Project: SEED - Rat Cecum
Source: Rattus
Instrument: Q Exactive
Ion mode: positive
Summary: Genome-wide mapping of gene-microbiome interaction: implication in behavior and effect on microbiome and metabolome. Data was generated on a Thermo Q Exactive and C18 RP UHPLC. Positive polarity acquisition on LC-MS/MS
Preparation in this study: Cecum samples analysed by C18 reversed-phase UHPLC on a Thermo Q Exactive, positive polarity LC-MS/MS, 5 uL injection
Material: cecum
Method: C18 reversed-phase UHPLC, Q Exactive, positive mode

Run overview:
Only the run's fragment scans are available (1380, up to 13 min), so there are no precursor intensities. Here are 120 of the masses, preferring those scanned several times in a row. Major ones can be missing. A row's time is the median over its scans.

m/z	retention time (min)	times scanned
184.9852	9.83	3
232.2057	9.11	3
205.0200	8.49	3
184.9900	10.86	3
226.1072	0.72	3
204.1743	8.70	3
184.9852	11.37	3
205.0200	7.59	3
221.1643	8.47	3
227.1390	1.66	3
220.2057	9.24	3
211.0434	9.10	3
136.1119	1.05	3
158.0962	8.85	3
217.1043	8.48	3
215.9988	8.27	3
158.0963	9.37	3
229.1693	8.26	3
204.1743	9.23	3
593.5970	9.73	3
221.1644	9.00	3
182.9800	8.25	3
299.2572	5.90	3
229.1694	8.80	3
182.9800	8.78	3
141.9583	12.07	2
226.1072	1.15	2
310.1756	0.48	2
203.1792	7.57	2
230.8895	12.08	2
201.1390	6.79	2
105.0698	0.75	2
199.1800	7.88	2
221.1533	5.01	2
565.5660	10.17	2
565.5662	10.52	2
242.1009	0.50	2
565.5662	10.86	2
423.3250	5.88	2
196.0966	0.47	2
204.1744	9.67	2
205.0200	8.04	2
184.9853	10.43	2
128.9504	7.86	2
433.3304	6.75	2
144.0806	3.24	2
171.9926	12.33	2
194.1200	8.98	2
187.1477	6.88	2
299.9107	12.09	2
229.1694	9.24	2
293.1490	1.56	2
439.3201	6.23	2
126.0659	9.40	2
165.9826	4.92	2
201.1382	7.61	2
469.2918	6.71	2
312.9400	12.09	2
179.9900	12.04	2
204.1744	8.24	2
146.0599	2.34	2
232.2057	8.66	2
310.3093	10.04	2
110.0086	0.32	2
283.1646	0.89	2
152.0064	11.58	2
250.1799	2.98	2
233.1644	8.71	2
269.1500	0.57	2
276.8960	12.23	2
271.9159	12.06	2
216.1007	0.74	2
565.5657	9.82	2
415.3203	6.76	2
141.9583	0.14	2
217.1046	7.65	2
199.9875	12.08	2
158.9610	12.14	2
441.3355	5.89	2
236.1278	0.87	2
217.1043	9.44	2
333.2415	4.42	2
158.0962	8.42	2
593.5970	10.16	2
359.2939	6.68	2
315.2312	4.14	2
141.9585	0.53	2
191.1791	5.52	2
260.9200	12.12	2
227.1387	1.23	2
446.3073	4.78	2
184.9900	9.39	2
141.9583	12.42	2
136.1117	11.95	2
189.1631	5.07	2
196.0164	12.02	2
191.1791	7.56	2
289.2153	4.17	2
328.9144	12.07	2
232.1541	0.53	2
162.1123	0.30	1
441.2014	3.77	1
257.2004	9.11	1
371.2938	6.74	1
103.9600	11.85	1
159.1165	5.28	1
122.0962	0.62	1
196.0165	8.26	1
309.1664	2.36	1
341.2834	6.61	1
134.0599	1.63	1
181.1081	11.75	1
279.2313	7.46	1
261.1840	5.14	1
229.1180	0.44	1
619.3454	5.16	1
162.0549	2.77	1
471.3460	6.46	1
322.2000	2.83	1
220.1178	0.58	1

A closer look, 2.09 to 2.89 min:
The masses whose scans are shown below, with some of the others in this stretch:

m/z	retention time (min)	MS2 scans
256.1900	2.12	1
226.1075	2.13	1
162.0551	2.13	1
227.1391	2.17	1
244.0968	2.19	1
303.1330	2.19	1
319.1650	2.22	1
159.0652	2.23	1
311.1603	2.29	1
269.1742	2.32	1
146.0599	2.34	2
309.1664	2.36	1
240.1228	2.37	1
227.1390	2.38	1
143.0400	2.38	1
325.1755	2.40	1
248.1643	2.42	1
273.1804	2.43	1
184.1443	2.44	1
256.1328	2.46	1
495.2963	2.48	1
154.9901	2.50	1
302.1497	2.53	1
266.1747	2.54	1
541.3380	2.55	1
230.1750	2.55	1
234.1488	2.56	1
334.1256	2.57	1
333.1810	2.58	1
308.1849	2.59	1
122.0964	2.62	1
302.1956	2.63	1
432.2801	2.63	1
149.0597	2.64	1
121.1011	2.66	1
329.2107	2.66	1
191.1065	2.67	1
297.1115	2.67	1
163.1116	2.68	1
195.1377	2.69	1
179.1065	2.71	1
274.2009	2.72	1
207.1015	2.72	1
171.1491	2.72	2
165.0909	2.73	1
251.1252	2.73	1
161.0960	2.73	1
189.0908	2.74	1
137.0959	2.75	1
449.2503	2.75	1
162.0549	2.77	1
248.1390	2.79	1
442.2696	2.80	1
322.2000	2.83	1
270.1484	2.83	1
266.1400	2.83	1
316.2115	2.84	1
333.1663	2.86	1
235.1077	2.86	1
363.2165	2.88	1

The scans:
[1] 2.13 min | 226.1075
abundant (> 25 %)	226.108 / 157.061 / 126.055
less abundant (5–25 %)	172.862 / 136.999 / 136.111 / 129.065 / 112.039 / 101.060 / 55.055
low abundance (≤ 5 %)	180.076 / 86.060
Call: Ion formula probably C11H16NO4+.

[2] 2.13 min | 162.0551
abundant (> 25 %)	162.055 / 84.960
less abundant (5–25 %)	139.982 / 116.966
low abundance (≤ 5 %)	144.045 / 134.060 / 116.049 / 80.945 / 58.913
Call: Ion formula probably C9H8NO2+.

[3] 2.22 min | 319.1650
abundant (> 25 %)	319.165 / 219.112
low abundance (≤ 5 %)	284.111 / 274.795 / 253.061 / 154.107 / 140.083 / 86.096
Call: Ion formula probably C17H23N2O4+.
Fragment ions:
- 86.096 = C5H12N+
- 219.112 = C12H15N2O2+ (C5H8O2 lost)
- 319.165 = precursor

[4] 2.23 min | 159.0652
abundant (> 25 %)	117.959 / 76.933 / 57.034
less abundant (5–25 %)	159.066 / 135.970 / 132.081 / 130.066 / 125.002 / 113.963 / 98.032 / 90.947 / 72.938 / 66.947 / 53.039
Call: Ion formula probably C7H11O4+. A better scan would help confirm this.

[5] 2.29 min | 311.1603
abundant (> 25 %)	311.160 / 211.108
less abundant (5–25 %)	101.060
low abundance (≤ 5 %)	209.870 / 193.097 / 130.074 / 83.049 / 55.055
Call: Ion formula probably C15H23N2O5+. A better scan would help confirm this.
Fragment ions:
- 55.055 = C4H7+
- 83.049 = C5H7O+
- 101.060 = C5H9O2+
- 193.097 = C10H13N2O2+ (C5H10O3 lost)
- 211.108 = C10H15N2O3+ (C5H8O2 lost)
- 311.160 = precursor

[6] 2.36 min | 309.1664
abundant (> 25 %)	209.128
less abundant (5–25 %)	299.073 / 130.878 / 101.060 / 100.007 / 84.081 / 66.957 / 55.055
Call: Fragments with one fitting formula: 101.060 C5H9O2+, 84.081 C5H10N+, 55.055 C4H7+. No confident formula. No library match.

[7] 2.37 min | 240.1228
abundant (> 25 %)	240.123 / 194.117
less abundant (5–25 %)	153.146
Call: Ion C12H18NO4+, likely [M+H]+ of C12H17NO4; structure open. Class: Carboxylic acids and derivatives. A better scan would help confirm this.
Fragment ions:
- 194.117 = C11H16NO2+ (CH2O2 lost)
- 240.123 = precursor

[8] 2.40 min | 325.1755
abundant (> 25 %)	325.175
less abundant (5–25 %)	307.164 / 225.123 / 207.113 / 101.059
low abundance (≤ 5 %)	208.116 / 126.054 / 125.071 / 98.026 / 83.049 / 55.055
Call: Ion formula probably C16H25N2O5+. A better scan would help confirm this.
Fragment ions:
- 55.055 = C4H7+
- 83.049 = C5H7O+
- 101.059 = C5H9O2+
- 125.071 = C6H9N2O+
- 126.054 = C6H8NO2+ (C10H17NO3 lost)
- 207.113 = C11H15N2O2+ (C5H10O3 lost)
- 225.123 = C11H17N2O3+ (C5H8O2 lost)
- 307.164 = C16H23N2O4+ (H2O lost)
- 325.175 = precursor

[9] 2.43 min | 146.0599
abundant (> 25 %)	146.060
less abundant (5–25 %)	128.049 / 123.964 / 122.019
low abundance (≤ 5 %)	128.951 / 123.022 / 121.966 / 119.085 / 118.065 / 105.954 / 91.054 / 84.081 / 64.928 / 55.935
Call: The ion is C9H8NO+.

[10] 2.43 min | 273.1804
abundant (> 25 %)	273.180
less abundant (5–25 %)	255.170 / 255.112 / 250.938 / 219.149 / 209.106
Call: Ion formula probably C13H25N2O4+. A better scan would help confirm this.
Chance of each structure for C13H24N2O4 [M+H]+:
- 0.14 1,3-bis(2-hydroxybutyl)-5,5-dimethylimidazolidine-2,4-dione, CCC(O)CN1C(=O)N(CC(O)CC)C(C)(C)C1=O
- 0.03 CCCN=C1NC2C(CC(C(C)(C)O)C(O)C2O)O1
- 0.83 none of these
Fragment ions:
- 219.149 = C13H19N2O+ (3 H2O lost)
- 255.170 = C13H23N2O3+ (H2O lost)
- 273.180 = precursor

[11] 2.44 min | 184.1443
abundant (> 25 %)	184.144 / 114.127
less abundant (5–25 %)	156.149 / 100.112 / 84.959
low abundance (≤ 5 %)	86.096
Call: Ion C9H18N3O+, likely [M+H]+ of C9H17N3O; structure open.
Chance of each structure for C9H17N3O [M+H]+:
- 0.16 CCCCCC1C(=O)N=C(N)N1C (in silico)
- 0.84 none of these
Fragment ions:
- 86.096 = C5H12N+ (C4H6N2O lost)
- 100.112 = C6H14N+ (C3H4N2O lost)
- 114.127 = C7H16N+ (C2H2N2O lost)
- 156.149 = C8H18N3+ (CO lost)
- 184.144 = precursor

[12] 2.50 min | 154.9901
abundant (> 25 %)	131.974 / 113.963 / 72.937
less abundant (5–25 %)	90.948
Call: Reads as inorganic or metal-containing ion.

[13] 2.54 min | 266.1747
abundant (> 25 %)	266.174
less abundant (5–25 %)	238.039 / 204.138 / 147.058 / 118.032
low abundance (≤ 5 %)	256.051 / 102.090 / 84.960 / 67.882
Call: Ion formula probably C15H24NO3+. A better scan would help confirm this.

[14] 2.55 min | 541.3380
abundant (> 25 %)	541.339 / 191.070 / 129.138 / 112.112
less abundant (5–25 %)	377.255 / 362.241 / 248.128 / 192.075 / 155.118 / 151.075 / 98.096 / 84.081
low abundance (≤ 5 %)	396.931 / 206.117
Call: Ion C30H45N4O5+, likely [M+H]+ of C30H44N4O5; structure open.
Fragment ions:
- 84.081 = C5H10N+
- 98.096 = C6H12N+
- 112.112 = C7H14N+
- 129.138 = C7H17N2+
- 151.075 = C9H11O2+
- 155.118 = C8H15N2O+
- 191.070 = C11H11O3+
- 206.117 = C12H16NO2+
- 248.128 = C14H18NO3+
- 377.255 = C20H33N4O3+ (C10H12O2 lost)
- 541.339 = precursor

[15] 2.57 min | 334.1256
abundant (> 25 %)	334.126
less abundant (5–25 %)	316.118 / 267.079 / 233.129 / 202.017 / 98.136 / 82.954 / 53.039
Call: Ion formula probably C15H21NNaO6+. A better scan would help confirm this.

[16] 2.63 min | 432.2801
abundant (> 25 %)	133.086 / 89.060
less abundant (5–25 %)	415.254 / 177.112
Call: Likely Nonaethylene glycol, OCCOCCOCCOCCOCCOCCOCCOCCOCCO (C18H38O10, [M+NH4]+).
Chance of each structure for C18H38O10 [M+NH4]+:
- 0.87 Nonaethylene glycol, OCCOCCOCCOCCOCCOCCOCCOCCOCCO
- 0.13 none of these
Fragment ions:
- 89.060 = C4H9O2+ from *CCOCCO
- 133.086 = C6H13O3+ from *CCOCCOCCO
- 177.112 = C8H17O4+ from *CCOCCOCCOCCO
- 415.254 = C18H39O10+ (NH3 lost)

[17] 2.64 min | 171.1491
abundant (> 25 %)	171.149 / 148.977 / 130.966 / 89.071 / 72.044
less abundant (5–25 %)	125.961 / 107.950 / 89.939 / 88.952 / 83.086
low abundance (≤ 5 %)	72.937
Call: Ion formula probably C9H19N2O+.

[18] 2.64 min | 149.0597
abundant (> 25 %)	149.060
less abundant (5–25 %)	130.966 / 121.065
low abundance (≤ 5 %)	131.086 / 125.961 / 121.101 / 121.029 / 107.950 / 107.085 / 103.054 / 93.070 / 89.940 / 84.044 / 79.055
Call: Ion formula probably C9H9O2+. May be an in-source fragment.

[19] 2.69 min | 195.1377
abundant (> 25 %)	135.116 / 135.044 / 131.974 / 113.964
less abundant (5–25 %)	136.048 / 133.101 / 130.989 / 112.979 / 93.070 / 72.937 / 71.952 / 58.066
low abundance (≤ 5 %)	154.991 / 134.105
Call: Ion C12H19O2+, likely [M+H]+ of C12H18O2; structure open. Some main peaks are unassigned, so the spectrum may be mixed.

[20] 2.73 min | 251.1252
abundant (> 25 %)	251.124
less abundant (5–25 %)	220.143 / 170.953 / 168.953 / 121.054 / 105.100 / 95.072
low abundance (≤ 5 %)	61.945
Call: Ion formula probably C12H20NaO4+. This ion alone may not settle the call.

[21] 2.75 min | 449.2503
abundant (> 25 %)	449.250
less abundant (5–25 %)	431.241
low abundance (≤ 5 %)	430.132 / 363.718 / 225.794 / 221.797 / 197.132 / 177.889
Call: Ion formula probably C23H38NaO7+.
Fragment ions:
- 197.132 = C15H17+
- 431.241 = C23H36NaO6+ (H2O lost)
- 449.250 = precursor

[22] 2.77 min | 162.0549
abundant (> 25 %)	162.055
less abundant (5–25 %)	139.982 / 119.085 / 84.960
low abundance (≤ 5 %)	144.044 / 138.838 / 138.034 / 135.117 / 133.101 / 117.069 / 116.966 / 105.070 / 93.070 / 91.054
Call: The ion is C9H8NO2+. A better scan would help confirm this.

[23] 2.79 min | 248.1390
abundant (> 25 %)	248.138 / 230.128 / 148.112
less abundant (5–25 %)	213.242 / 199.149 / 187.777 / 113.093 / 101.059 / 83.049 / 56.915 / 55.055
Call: Ion C13H18N3O2+, likely [M+H]+ of C13H17N3O2; structure open. A better scan would help confirm this.
Chance of each structure for C13H17N3O2 [M+H]+:
- 0.18 OC12ONC(c3ccccn3)C1N1CCC2CC1
- 0.07 Cc1[nH]nc2[nH]c(=O)cc(C3CCC(O)CC3)c12
- 0.75 none of these
Fragment ions:
- 55.055 = C4H7+ (C9H11N3O2 lost)
- 83.049 = C5H7O+ (C8H11N3O lost)
- 101.059 = C5H9O2+ (C8H9N3 lost)
- 148.112 = C10H14N+ (C3H4N2O2 lost)
- 230.128 = C13H16N3O+ (H2O lost)
- 248.138 = precursor

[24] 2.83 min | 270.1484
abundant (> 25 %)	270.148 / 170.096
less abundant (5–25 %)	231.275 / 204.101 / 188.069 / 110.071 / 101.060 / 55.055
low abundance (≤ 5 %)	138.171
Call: Ion C17H20NO2+, likely [M+H]+ of C17H19NO2; structure open.
Fragment ions:
- 55.055 = C4H7+
- 101.060 = C5H9O2+ (C12H11N lost)
- 170.096 = C12H12N+ (C5H8O2 lost)
- 204.101 = C12H14NO2+ (C5H6 lost)
- 270.148 = precursor

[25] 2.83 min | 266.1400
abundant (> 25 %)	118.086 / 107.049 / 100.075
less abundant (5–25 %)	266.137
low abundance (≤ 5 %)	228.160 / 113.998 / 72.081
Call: Fragments with one fitting formula: 118.086 C5H12NO2+, 107.049 C7H7O+, 100.075 C5H10NO+. No confident formula. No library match.

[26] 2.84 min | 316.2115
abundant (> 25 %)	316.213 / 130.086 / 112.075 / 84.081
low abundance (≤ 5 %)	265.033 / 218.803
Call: Ion C16H30NO5+, likely [M+H]+ of C16H29NO5; structure open.
Fragment ions:
- 84.081 = C5H10N+
- 112.075 = C6H10NO+
- 130.086 = C6H12NO2+ (C10H18O3 lost)
- 316.213 = precursor

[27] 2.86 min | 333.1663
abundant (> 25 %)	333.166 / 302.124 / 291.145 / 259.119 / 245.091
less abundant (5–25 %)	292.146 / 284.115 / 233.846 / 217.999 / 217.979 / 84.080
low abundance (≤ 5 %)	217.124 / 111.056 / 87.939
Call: Neutral losses: CH5N to 302.124. Fragments with one fitting formula: 84.080 C5H10N+. Formula candidates: C15H29N2O2S2+ 0.13. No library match.

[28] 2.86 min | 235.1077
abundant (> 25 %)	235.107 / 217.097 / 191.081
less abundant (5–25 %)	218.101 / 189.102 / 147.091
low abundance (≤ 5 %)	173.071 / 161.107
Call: Tentatively 4-(2-hydroxyethyl)-6,7-dimethyl-1H-quinoxaline-2,3-dione, Cc1cc2[nH]c(=O)c(=O)n(CCO)c2cc1C (C12H14N2O3, [M+H]+).
Chance of each structure for C12H14N2O3 [M+H]+:
- 0.56 4-(2-hydroxyethyl)-6,7-dimethyl-1H-quinoxaline-2,3-dione, Cc1cc2[nH]c(=O)c(=O)n(CCO)c2cc1C
- 0.44 none of these
Fragment ions:
- 147.091 = C9H11N2+ (C3H4O3 lost)
- 161.107 = C10H13N2+ (C2H2O3 lost)
- 173.071 = C10H9N2O+ (C2H6O2 lost)
- 189.102 = C11H13N2O+ (CH2O2 lost)
- 191.081 = C10H11N2O2+ (C2H4O lost)
- 217.097 = C12H13N2O2+ (H2O lost)
- 235.107 = precursor

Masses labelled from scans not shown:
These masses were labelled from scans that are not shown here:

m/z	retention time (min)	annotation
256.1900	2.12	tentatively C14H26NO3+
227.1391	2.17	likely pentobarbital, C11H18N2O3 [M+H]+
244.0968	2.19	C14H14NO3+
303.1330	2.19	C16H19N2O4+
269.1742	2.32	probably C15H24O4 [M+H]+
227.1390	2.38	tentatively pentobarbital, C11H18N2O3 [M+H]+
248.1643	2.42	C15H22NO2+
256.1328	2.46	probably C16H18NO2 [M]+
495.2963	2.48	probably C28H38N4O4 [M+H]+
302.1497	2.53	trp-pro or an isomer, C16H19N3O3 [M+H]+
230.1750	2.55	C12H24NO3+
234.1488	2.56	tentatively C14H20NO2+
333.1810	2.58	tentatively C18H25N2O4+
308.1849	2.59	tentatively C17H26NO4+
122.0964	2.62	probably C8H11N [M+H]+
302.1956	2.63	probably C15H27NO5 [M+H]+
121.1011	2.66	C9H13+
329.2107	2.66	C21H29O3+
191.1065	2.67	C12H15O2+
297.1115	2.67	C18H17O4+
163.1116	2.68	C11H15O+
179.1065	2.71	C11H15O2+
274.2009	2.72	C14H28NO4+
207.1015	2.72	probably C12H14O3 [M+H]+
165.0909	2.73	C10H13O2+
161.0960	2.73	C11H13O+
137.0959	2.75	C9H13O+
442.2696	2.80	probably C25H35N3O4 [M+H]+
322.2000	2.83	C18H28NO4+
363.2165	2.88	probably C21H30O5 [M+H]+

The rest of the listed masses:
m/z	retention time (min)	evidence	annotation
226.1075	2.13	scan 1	tentatively C11H16NO4+
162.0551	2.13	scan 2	tentatively C9H8NO2+
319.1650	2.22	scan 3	tentatively C17H23N2O4+
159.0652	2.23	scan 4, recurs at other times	tentatively C7H11O4+ (perhaps background, or a peak's tail)
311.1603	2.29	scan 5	tentatively C15H23N2O5+
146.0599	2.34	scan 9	probably C9H8NO+
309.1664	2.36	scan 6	unassigned
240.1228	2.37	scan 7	probably C12H17NO4 [M+H]+
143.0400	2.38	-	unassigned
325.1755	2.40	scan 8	tentatively C16H25N2O5+
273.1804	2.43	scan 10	tentatively C13H25N2O4+
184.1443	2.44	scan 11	probably C9H17N3O [M+H]+
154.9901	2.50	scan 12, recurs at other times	probably an inorganic or metal-containing ion (perhaps background, or a peak's tail)
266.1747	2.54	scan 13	tentatively C15H24NO3+
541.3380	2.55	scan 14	probably C30H44N4O5 [M+H]+
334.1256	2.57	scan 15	tentatively C15H21NNaO6+
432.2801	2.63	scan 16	likely Nonaethylene glycol, C18H38O10 [M+NH4]+, usually a lab contaminant
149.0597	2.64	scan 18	tentatively C9H9O2+
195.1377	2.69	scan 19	probably C12H18O2 [M+H]+ (the spectrum may be mixed)
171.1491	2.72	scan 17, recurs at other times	tentatively C9H19N2O+ (perhaps background, or a peak's tail)
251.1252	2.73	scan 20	tentatively C12H20NaO4+
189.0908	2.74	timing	probably [M+H-H2O]+ of the molecule that gives 207.1015 (C12H14O3)
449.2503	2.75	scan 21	tentatively C23H38NaO7+
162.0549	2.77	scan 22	probably C9H8NO2+
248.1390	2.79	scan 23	probably C13H17N3O2 [M+H]+
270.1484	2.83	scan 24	probably C17H19NO2 [M+H]+
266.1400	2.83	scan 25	unassigned
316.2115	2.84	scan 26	probably C16H29NO5 [M+H]+
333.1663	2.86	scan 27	unassigned
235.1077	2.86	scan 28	tentatively 4-(2-hydroxyethyl)-6,7-dimethyl-1H-quinoxaline-2,3-dione, C12H14N2O3 [M+H]+

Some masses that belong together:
- At 2.72 min, 2 masses probably come from one molecule, C12H14O3: 207.1015 [M+H]+ and 189.0908 [M+H-H2O]+.